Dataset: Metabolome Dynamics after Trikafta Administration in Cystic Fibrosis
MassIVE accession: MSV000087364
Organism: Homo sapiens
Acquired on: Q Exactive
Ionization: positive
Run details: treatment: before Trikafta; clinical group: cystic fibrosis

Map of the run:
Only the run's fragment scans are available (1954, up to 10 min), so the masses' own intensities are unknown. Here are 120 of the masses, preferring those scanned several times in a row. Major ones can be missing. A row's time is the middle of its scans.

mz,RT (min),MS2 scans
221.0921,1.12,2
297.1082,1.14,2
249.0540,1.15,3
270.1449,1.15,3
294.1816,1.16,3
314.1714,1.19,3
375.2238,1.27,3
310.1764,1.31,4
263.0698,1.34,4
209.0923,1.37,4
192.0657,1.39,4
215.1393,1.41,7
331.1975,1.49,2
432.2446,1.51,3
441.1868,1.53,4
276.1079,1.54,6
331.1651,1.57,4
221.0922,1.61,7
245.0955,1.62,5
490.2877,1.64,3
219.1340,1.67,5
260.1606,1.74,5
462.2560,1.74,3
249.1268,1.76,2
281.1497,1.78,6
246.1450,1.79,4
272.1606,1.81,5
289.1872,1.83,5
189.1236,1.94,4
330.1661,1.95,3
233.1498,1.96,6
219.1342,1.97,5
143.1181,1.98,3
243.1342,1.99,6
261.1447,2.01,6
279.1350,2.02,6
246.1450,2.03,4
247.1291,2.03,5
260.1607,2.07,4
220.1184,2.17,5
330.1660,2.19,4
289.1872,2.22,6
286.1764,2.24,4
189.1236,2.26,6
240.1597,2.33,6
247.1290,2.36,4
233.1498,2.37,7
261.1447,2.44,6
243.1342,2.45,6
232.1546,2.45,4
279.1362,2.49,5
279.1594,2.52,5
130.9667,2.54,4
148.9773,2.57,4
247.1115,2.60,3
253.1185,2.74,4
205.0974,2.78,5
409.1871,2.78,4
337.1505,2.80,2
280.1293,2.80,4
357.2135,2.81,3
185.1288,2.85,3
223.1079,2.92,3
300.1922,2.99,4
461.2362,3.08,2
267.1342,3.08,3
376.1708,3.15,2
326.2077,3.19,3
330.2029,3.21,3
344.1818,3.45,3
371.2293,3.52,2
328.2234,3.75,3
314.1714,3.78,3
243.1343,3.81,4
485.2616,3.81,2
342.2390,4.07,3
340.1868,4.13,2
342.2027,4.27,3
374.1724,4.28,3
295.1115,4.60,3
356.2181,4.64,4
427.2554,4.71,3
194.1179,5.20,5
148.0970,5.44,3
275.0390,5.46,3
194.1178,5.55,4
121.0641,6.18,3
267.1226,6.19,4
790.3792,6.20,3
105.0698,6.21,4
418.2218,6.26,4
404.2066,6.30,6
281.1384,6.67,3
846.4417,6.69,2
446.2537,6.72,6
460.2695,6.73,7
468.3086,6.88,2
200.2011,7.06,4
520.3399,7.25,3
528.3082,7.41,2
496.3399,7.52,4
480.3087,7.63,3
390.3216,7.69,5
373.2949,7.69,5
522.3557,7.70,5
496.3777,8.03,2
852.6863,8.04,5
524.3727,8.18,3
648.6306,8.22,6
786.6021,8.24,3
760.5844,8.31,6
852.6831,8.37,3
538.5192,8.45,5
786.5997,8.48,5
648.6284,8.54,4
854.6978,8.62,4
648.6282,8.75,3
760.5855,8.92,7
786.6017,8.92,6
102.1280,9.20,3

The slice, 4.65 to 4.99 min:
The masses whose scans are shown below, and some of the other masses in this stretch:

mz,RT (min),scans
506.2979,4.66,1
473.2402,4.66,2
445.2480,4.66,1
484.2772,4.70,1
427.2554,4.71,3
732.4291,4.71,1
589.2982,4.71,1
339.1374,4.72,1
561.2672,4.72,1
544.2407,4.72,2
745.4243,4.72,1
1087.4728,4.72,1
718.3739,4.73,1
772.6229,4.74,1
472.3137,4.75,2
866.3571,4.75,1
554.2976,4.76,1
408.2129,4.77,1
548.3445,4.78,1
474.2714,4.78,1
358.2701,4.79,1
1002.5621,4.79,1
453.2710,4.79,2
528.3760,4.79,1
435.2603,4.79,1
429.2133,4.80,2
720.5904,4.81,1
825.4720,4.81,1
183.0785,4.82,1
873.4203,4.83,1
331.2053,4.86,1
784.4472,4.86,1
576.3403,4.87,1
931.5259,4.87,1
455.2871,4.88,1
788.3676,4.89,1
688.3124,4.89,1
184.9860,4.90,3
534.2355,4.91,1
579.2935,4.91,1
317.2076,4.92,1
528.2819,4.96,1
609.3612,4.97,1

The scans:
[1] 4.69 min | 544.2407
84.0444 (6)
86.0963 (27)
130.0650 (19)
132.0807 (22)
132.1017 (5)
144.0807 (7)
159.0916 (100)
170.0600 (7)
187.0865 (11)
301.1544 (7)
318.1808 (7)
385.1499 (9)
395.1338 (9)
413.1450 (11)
C26H34N5O8+; most likely C26H33N5O8 as [M+H]+. No structure assigned. (p = 0.99).
Fragment ions:
84.0444: C4H6NO+
86.0963: C5H12N+
130.0650: C9H8N+
132.0807: C9H10N+
132.1017: C6H14NO2+
144.0807: C10H10N+
159.0916: C10H11N2+
170.0600: C11H8NO+
187.0865: C11H11N2O+
301.1544: C17H21N2O3+
318.1808: C17H24N3O3+
385.1499: C19H21N4O5+
395.1338: C20H19N4O5+
413.1450: C20H21N4O6+

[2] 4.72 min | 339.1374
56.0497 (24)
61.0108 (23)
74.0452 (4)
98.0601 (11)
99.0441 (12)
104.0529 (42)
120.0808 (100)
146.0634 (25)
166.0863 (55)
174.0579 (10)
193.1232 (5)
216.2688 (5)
Likely N-acetyl-methionyl-phenylalanine, CSCCC(NC(C)=O)C(=O)NC(Cc1ccccc1)C(=O)O or a close isomer (C16H22N2O4S, [M+H]+). (p = 0.78).
Fragment ions:
56.0497: C3H6N+
61.0108: C2H5S+
98.0601: C5H8NO+
99.0441: C5H7O2+
104.0529: C4H10NS+
120.0808: C8H10N+
146.0634: C6H12NOS+
166.0863: C9H12NO2+
174.0579: C7H12NO2S+
193.1232: C12H17O2+

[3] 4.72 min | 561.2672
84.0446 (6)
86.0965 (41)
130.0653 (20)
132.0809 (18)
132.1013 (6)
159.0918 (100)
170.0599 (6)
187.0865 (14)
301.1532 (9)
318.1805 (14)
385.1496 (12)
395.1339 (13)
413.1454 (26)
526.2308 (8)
Appears at about the same time as scan 1, and the two masses fit one molecule, C26H33N5O8, as [M+H]+ there and [M+NH4]+ here. That would make the ion C26H37N6O8+.
Fragment ions:
84.0446: C4H6NO+
86.0965: C5H12N+
130.0653: C9H8N+
132.0809: C9H10N+
132.1013: C6H14NO2+
159.0918: C10H11N2+
170.0599: C11H8NO+
187.0865: C11H11N2O+
318.1805: C17H24N3O3+
385.1496: C19H21N4O5+
395.1339: C17H21N3O8+•
413.1454: C20H21N4O6+
526.2308: C26H32N5O7+ (loss of H2O + NH3)

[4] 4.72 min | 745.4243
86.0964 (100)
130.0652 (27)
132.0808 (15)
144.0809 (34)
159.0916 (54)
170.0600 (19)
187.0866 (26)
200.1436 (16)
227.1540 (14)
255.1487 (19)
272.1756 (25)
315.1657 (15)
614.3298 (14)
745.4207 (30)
C36H57N8O9+; most likely C36H56N8O9 as [M+H]+. No structure assigned. (p = 0.94). Class: Polypeptides.
Fragment ions:
86.0964: C5H12N+
130.0652: C9H8N+
132.0808: C9H10N+
144.0809: C10H10N+
159.0916: C10H11N2+
170.0600: C11H8NO+
187.0866: C11H11N2O+
200.1436: C14H18N+
227.1540: C15H19N2+
255.1487: C16H19N2O+
272.1756: C16H22N3O+
745.4207: C36H57N8O9+ precursor

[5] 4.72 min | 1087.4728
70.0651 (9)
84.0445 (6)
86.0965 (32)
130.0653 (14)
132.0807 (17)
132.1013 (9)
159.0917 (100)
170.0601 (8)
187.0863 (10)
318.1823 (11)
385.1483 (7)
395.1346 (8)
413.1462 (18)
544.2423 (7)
Elutes with scan 1, and the two masses fit one molecule, C26H33N5O8, as [M+H]+ there and [2M+H]+ here. The ion is then C52H67N10O16+.
Fragment ions:
70.0651: C4H8N+
84.0445: C4H6NO+
86.0965: C5H12N+
130.0653: C9H8N+
132.0807: C9H10N+
132.1013: C6H14NO2+
159.0917: C10H11N2+
170.0601: C11H8NO+
187.0863: C11H11N2O+

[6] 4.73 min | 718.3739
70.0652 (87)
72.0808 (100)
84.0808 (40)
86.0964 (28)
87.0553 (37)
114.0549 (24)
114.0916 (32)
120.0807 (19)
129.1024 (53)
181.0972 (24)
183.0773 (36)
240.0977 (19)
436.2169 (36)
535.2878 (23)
C34H52N7O10+; most likely C34H51N7O10 as [M+H]+. No structure assigned. (p = 0.81).
Chance of each structure for C34H51N7O10 [M+H]+:
CC(=O)NC(C(=O)NC(CC(N)=O)C(=O)N1CCCC1C(=O)NC(C(=O)NC(C(=O)NC(Cc1ccccc1)C(=O)O)C(C)C)C(C)O)C(C)C (in silico) 0.18
other 0.82
Fragment ions:
70.0652: C4H8N+
72.0808: C4H10N+
84.0808: C5H10N+
86.0964: C5H12N+
87.0553: C3H7N2O+
114.0549: C5H8NO2+
114.0916: C6H12NO+
120.0807: C8H10N+
129.1024: C6H13N2O+
181.0972: C9H13N2O2+
183.0773: C8H11N2O3+
240.0977: C10H14N3O4+

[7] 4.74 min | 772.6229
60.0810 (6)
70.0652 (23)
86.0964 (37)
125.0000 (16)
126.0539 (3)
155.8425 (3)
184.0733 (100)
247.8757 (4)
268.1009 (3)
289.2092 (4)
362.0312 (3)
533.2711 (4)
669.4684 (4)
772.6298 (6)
Level 3: PC O-36:2 | C44H86NO7P | [M+H]+. Only the total of carbons and double bonds is known.
Fragment ions:
60.0810: C3H10N+
70.0652: C4H8N+
86.0964: C5H12N+
125.0000: C2H6O4P+
184.0733: C5H15NO4P+
772.6298: C44H87NO7P+ precursor

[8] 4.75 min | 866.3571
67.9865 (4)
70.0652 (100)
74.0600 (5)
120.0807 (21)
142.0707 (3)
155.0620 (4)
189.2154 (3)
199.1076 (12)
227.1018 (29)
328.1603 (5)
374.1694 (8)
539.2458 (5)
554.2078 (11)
Low-mass fragments fit 120.0807 C8H10N+, 70.0652 C4H8N+. Commonly read as 120.0807 (phenylalanine immonium), 70.0652 (proline immonium), though other structures fit. No formula scored well. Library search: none.

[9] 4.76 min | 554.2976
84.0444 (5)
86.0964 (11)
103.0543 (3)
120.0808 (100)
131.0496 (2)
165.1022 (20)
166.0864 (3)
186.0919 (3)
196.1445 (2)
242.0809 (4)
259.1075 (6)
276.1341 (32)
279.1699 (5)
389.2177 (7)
C29H40N5O6+; most likely C29H39N5O6 as [M+H]+. No structure assigned. (p = 1.00). Class: Polypeptides.
Chance of each structure for C29H39N5O6 [M+H]+:
CC(C)CC(NC(=O)C(CCC(N)=O)NC(=O)C(N)Cc1ccccc1)C(=O)NC(Cc1ccccc1)C(=O)O (in silico) 0.11
CCC(C)C(NC(=O)C(CCC(N)=O)NC(=O)C(N)Cc1ccccc1)C(=O)NC(Cc1ccccc1)C(=O)O (in silico) 0.06
other 0.83
Fragment ions:
84.0444: C4H6NO+
86.0964: C5H12N+
120.0808: C8H10N+
165.1022: C9H13N2O+
259.1075: C14H15N2O3+
276.1341: C14H18N3O3+
279.1699: C15H23N2O3+
389.2177: C20H29N4O4+

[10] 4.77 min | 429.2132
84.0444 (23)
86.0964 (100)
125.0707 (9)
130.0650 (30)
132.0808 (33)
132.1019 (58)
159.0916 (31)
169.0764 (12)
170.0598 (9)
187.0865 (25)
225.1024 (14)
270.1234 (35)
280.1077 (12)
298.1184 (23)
The ion is C22H29N4O5+. (p = 0.99). Class: Carboxylic acids and derivatives.
Fragment ions:
84.0444: C4H6NO+
86.0964: C5H12N+
125.0707: C6H9N2O+
130.0650: C9H8N+
132.0808: C9H10N+
132.1019: C6H14NO2+
159.0916: C10H11N2+
169.0764: C11H9N2+
170.0598: C11H8NO+
187.0865: C11H11N2O+
225.1024: C14H13N2O+
270.1234: C15H16N3O2+
280.1077: C16H14N3O2+
298.1184: C16H16N3O3+

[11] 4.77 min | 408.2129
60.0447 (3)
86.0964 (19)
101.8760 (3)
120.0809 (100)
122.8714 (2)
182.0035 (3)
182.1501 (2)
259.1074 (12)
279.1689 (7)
C20H30N3O6+; most likely C20H29N3O6 as [M+H]+. No structure assigned. (p = 0.98). Class: Carboxylic acids and derivatives.
Fragment ions:
86.0964: C5H12N+
120.0809: C8H10N+
259.1074: C14H15N2O3+
279.1689: C15H23N2O3+

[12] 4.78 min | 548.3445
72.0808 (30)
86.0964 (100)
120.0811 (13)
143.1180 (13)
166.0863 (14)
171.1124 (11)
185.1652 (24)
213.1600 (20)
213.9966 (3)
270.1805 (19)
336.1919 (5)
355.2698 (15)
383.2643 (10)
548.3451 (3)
C28H46N5O6+; most likely C28H45N5O6 as [M+H]+. No structure assigned. (p = 1.00). Class: Polypeptides.
Fragment ions:
72.0808: C4H10N+
86.0964: C5H12N+
120.0811: C8H10N+
143.1180: C7H15N2O+
166.0863: C9H12NO2+
171.1124: C8H15N2O2+
185.1652: C10H21N2O+
213.1600: C11H21N2O2+
270.1805: C13H24N3O3+
336.1919: C17H26N3O4+
355.2698: C18H35N4O3+
383.2643: C19H35N4O4+
548.3451: C28H46N5O6+ precursor

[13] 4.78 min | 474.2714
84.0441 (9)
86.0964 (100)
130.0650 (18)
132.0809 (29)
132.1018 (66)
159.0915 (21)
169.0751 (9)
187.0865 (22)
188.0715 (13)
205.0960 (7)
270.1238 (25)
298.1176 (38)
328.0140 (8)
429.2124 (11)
Best ion formula, uncertain: C24H36N5O5+. (p = 0.58).
Fragment ions:
84.0441: C4H6NO+
86.0964: C5H12N+
130.0650: C9H8N+
132.0809: C9H10N+
132.1018: C6H14NO2+
159.0915: C10H11N2+
169.0751: C11H9N2+
187.0865: C11H11N2O+
188.0715: C11H10NO2+
270.1238: C15H16N3O2+
298.1176: C16H16N3O3+
429.2124: C22H29N4O5+ (loss of C2H7N)

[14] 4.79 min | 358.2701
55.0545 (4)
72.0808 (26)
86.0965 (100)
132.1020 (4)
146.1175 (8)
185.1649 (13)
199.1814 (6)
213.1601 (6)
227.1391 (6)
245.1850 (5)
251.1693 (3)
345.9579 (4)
C18H36N3O4+; most likely C18H35N3O4 as [M+H]+. No structure assigned. (p = 0.98). Class: Polypeptides.
Fragment ions:
72.0808: C4H10N+
86.0965: C5H12N+
132.1020: C6H14NO2+
146.1175: C7H16NO2+
185.1649: C10H21N2O+
199.1814: C11H23N2O+
213.1601: C11H21N2O2+
227.1391: C11H19N2O3+
245.1850: C12H25N2O3+

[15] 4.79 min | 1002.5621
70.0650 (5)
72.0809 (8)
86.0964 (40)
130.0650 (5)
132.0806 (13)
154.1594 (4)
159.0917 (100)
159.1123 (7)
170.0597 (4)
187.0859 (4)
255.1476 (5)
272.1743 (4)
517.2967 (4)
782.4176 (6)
Tentatively CCC(C)C(NC(=O)C(Cc1c[nH]c2ccccc12)NC(=O)C(C)NC(=O)C(CC(C)C)NC(=O)C(CC(C)C)NC(=O)C(N)CO)C(=O)NC(C(=O)NC(CCC(N)=O)C(=O)NC(C)C(=O)O)C(C)O or a related isomer (C47H75N11O13, [M+H]+). (p = 0.51).
Fragment ions:
70.0650: C4H8N+
72.0809: C4H10N+
86.0964: C5H12N+
130.0650: C9H8N+
132.0806: C9H10N+
159.0917: C10H11N2+
159.1123: C7H15N2O2+

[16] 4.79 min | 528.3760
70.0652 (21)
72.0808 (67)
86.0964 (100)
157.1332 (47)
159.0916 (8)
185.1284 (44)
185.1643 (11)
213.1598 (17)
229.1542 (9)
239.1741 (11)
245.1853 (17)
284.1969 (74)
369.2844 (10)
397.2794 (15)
C26H50N5O6+; most likely C26H49N5O6 as [M+H]+. No structure assigned. (p = 0.99). Class: Carboxylic acids and derivatives.
Fragment ions:
70.0652: C4H8N+
72.0808: C4H10N+
86.0964: C5H12N+
157.1332: C8H17N2O+
159.0916: C10H11N2+
185.1284: C9H17N2O2+
185.1643: C10H21N2O+
213.1598: C11H21N2O2+
229.1542: C11H21N2O3+
239.1741: C11H21N5O+•
245.1853: C12H25N2O3+
284.1969: C14H26N3O3+
369.2844: C19H37N4O3+
397.2794: C20H37N4O4+

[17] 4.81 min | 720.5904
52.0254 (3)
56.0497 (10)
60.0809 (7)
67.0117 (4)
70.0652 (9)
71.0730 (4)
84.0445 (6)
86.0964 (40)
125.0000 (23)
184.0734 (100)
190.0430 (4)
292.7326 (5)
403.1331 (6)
Lipid: PC O-32:0 (C40H82NO7P, [M+H]+).
Fragment ions:
56.0497: C3H6N+
60.0809: C3H10N+
70.0652: C4H8N+
84.0445: C4H6NO+
86.0964: C5H12N+
125.0000: C2H6O4P+
184.0734: C5H15NO4P+

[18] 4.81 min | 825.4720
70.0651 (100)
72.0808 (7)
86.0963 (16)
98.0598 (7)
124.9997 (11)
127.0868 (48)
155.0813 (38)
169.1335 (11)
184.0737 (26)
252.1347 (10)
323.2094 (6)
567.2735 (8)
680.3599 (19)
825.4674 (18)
Best ion formula, uncertain: C38H65N8O12+. (p = 0.76). Class: Polypeptides.
Fragment ions:
70.0651: C4H8N+
72.0808: C4H10N+
86.0963: C5H12N+
98.0598: C5H8NO+
127.0868: C6H11N2O+
155.0813: C7H11N2O2+
169.1335: C9H17N2O+
252.1347: C12H18N3O3+
567.2735: C20H39N8O11+
680.3599: C31H50N7O10+
825.4674: C38H65N8O12+ precursor

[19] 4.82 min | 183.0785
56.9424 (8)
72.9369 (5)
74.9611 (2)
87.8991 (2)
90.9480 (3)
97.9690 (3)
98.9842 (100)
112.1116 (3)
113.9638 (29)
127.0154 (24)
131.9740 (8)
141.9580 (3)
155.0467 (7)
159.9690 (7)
Triethyl phosphate, CCOP(=O)(OCC)OCC; C6H15O4P, [M+H]+. No standard was run. (p = 0.97). Class: Organic phosphoric acids and derivatives.
Chance of each structure for C6H15O4P [M+H]+:
Triethyl phosphate, CCOP(=O)(OCC)OCC 0.97
other 0.03
Fragment ions:
98.9842: H4O4P+ (loss of C6H12)
127.0154: C2H8O4P+ (loss of C4H8)
155.0467: C4H12O4P+ (loss of C2H4)

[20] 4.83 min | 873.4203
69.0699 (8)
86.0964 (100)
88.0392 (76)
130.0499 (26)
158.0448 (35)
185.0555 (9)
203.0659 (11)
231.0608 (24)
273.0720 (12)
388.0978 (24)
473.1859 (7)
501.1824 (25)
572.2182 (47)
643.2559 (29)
Low-mass fragments fit 130.0499 C5H8NO3+, 88.0392 C3H6NO2+, 86.0964 C5H12N+, 69.0699 C5H9+. Commonly read as 86.0964 (leucine or isoleucine immonium), though other structures fit. No formula scored well. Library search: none.

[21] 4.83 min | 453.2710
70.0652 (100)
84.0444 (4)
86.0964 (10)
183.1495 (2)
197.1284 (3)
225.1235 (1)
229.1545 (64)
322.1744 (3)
The ion is C22H37N4O6+. (p = 1.00).
Fragment ions:
70.0652: C4H8N+
84.0444: C4H6NO+
86.0964: C5H12N+
229.1545: C11H21N2O3+

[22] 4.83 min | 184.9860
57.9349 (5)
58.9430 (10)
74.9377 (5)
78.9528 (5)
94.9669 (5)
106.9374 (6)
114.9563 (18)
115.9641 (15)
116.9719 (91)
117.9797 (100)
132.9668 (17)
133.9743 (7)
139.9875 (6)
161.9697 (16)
Likely inorganic or metal-containing ion. (p = 0.80)

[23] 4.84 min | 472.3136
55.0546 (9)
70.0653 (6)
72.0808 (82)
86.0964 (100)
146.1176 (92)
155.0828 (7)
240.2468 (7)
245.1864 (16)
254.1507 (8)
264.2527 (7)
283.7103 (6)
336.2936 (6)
The ion is C22H42N5O6+. Another ion of the same compound would help confirm this. (p = 0.91).
Fragment ions:
55.0546: C4H7+
70.0653: C4H8N+
72.0808: C4H10N+
86.0964: C5H12N+
146.1176: C7H16NO2+
245.1864: C12H25N2O3+
254.1507: C12H20N3O3+

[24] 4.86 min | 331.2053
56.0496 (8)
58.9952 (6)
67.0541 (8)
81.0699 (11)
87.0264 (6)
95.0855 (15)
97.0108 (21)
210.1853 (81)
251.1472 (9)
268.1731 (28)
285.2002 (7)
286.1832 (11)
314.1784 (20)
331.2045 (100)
C16H31N2O3S+; most likely C16H30N2O3S as [M+H]+. No structure assigned. (p = 0.83).
Fragment ions:
56.0496: C3H6N+
58.9952: C2H3S+
67.0541: C5H7+
81.0699: C6H9+
87.0264: C4H7S+
95.0855: C7H11+
97.0108: C5H5S+
210.1853: C13H24NO+
251.1472: C15H23OS+
268.1731: C15H26NOS+ (loss of CH5NO2)
285.2002: C15H29N2OS+ (loss of CH2O2)
286.1832: C15H28NO2S+ (loss of CH3NO)
314.1784: C16H28NO3S+ (loss of NH3)
331.2045: C16H31N2O3S+ precursor

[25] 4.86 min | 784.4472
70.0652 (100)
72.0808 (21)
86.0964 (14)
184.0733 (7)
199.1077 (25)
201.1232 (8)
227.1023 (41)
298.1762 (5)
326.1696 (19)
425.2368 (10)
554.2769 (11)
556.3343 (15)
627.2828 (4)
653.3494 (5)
Low-mass fragments fit 86.0964 C5H12N+, 72.0808 C4H10N+, 70.0652 C4H8N+. Commonly read as 70.0652 (proline immonium), though other structures fit. No formula scored well. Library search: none.

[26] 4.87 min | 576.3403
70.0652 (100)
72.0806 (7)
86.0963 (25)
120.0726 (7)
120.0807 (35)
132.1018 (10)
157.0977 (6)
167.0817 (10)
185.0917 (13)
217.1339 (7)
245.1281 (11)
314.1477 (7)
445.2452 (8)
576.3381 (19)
Tentatively CCC(C)C(NC(=O)C(CO)NC(=O)C1CCCN1C(=O)C(CC(C)C)NC(=O)C(N)Cc1ccccc1)C(=O)O or a related isomer (C29H45N5O7, [M+H]+). (p = 0.52). Class: Polypeptides.
Fragment ions:
70.0652: C4H8N+
72.0806: C4H10N+
86.0963: C5H12N+
120.0807: C8H10N+
132.1018: C6H14NO2+
157.0977: C7H13N2O2+
167.0817: C8H11N2O2+
185.0917: C8H13N2O3+
217.1339: C13H17N2O+
245.1281: C14H17N2O2+
445.2452: C23H33N4O5+
576.3381: C29H46N5O7+ precursor

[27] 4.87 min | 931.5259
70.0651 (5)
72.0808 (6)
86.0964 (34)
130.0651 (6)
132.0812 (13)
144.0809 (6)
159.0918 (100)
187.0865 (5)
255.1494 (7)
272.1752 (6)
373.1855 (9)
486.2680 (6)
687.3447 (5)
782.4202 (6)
C44H71N10O12+; most likely C44H70N10O12 as [M+H]+. No structure assigned. (p = 0.96). Class: Polypeptides.
Fragment ions:
70.0651: C4H8N+
72.0808: C4H10N+
86.0964: C5H12N+
130.0651: C9H8N+
132.0812: C9H10N+
144.0809: C10H10N+
159.0918: C10H11N2+
187.0865: C11H11N2O+
255.1494: C16H19N2O+
272.1752: C16H22N3O+

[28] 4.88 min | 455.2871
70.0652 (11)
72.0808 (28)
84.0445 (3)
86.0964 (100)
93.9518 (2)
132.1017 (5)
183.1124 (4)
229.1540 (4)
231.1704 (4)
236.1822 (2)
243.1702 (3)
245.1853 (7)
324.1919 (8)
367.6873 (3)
The ion is C22H39N4O6+. (p = 0.99).
Fragment ions:
70.0652: C4H8N+
72.0808: C4H10N+
86.0964: C5H12N+
132.1017: C6H14NO2+
183.1124: C9H15N2O2+
229.1540: C11H21N2O3+
231.1704: C11H23N2O3+
245.1853: C12H25N2O3+
324.1919: C16H26N3O4+

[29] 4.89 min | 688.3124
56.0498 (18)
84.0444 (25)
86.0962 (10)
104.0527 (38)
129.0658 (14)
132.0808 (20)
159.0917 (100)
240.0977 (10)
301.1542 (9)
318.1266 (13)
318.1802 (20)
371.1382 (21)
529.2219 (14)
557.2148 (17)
C32H46N7O8S+; most likely C32H45N7O8S as [M+H]+. No structure assigned. (p = 0.98). Class: Carboxylic acids and derivatives.
Chance of each structure for C32H45N7O8S [M+H]+:
CSCCC(NC(=O)C(CCC(N)=O)NC(=O)C1CCC(=O)N1)C(=O)NC(Cc1c[nH]c2ccccc12)C(=O)NC(CC(C)C)C(=O)O (in silico) 0.14
CCC(C)C(NC(=O)C(Cc1c[nH]c2ccccc12)NC(=O)C(CCSC)NC(=O)C(CCC(N)=O)NC(=O)C1CCC(=O)N1)C(=O)O (in silico) 0.06
other 0.80
Fragment ions:
56.0498: C3H6N+
84.0444: C4H6NO+
86.0962: C5H12N+
104.0527: C4H10NS+
129.0658: C5H9N2O2+
132.0808: C9H10N+
159.0917: C10H11N2+
240.0977: C10H14N3O4+
318.1802: C17H24N3O3+
529.2219: C25H33N6O5S+

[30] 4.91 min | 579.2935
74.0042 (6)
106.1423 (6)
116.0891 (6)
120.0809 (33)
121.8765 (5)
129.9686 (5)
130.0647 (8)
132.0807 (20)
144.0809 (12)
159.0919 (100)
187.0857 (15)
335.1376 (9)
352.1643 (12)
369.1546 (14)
C30H39N6O6+; most likely C30H38N6O6 as [M+H]+. No structure assigned. (p = 0.91). Class: Polypeptides.
Fragment ions:
120.0809: C8H10N+
130.0647: C9H8N+
132.0807: C9H10N+
144.0809: C10H10N+
159.0919: C10H11N2+
187.0857: C11H11N2O+
369.1546: C19H21N4O4+

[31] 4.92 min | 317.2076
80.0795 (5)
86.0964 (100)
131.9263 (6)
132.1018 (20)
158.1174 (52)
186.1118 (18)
C15H29N2O5+; most likely C15H28N2O5 as [M+H]+. No structure assigned. (p = 0.98). Class: Carboxylic acids and derivatives.
Fragment ions:
86.0964: C5H12N+
132.1018: C6H14NO2+
158.1174: C8H16NO2+
186.1118: C9H16NO3+

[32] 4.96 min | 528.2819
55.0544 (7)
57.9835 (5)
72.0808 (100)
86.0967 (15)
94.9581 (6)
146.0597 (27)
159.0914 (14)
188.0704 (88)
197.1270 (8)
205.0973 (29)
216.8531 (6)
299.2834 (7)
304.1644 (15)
C27H38N5O6+; most likely C27H37N5O6 as [M+H]+. No structure assigned. (p = 0.98).
Fragment ions:
55.0544: C4H7+
72.0808: C4H10N+
86.0967: C5H12N+
146.0597: C9H8NO+
159.0914: C10H11N2+
188.0704: C11H10NO2+
205.0973: C11H13N2O2+
304.1644: C16H22N3O3+

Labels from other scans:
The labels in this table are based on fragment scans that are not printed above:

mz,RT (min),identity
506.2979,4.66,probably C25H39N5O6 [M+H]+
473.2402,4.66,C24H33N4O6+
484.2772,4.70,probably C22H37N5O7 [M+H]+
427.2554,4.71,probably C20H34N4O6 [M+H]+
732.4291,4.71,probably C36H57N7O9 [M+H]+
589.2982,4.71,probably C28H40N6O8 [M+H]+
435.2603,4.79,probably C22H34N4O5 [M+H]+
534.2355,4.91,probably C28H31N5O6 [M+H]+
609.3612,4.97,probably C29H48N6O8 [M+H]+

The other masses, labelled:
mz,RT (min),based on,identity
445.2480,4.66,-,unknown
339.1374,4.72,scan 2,"likely N-acetyl-methionyl-phenylalanine or an isomer, C16H22N2O4S [M+H]+"
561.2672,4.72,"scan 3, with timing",probably [M+NH4]+ of the molecule that gives 544.2407 (C26H33N5O8)
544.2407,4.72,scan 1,probably C26H33N5O8 [M+H]+
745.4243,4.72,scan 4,probably C36H56N8O9 [M+H]+
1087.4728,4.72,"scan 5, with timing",probably [2M+H]+ of the molecule that gives 544.2407 (C26H33N5O8)
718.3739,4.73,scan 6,probably C34H51N7O10 [M+H]+
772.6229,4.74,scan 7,"PC O-36:2, C44H86NO7P [M+H]+"
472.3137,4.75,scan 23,probably C22H42N5O6+
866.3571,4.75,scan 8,unknown
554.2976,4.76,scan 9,probably C29H39N5O6 [M+H]+
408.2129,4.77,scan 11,probably C20H29N3O6 [M+H]+
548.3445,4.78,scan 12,probably C28H45N5O6 [M+H]+
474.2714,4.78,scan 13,tentatively C24H36N5O5+
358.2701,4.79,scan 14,probably C18H35N3O4 [M+H]+
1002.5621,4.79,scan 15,"tentatively CCC(C)C(NC(=O)C(Cc1c[nH]c2ccccc12)NC(=O)C(C)NC(=O)C(CC(C)C)NC(=O)C(CC(C)C)NC(=O)C(N)CO)C(=O)NC(C(=O)NC(CCC(N)=O)C(=O)NC(C)C(=O)O)C(C)O or an isomer, C47H75N11O13 [M+H]+"
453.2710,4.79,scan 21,C22H37N4O6+
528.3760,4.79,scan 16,probably C26H49N5O6 [M+H]+
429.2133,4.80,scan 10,C22H29N4O5+
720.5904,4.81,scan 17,"PC O-32:0, C40H82NO7P [M+H]+"
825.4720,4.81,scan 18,tentatively C38H65N8O12+
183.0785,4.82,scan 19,"Triethyl phosphate, C6H15O4P [M+H]+, usually a lab contaminant"
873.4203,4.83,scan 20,unknown
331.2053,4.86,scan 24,probably C16H30N2O3S [M+H]+
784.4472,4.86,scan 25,unknown
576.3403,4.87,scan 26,"tentatively CCC(C)C(NC(=O)C(CO)NC(=O)C1CCCN1C(=O)C(CC(C)C)NC(=O)C(N)Cc1ccccc1)C(=O)O or an isomer, C29H45N5O7 [M+H]+"
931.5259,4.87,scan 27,probably C44H70N10O12 [M+H]+
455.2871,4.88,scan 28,C22H39N4O6+
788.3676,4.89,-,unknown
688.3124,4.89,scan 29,probably C32H45N7O8S [M+H]+
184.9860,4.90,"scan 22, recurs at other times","probably an inorganic or metal-containing ion (perhaps background, or a peak's tail)"
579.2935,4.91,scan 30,probably C30H38N6O6 [M+H]+
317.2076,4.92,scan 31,probably C15H28N2O5 [M+H]+
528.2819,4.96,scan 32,probably C27H37N5O6 [M+H]+

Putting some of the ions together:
- At 4.72 min, 3 masses probably come from one molecule, C26H33N5O8: 544.2407 [M+H]+, 561.2672 [M+NH4]+ and 1087.4728 [2M+H]+.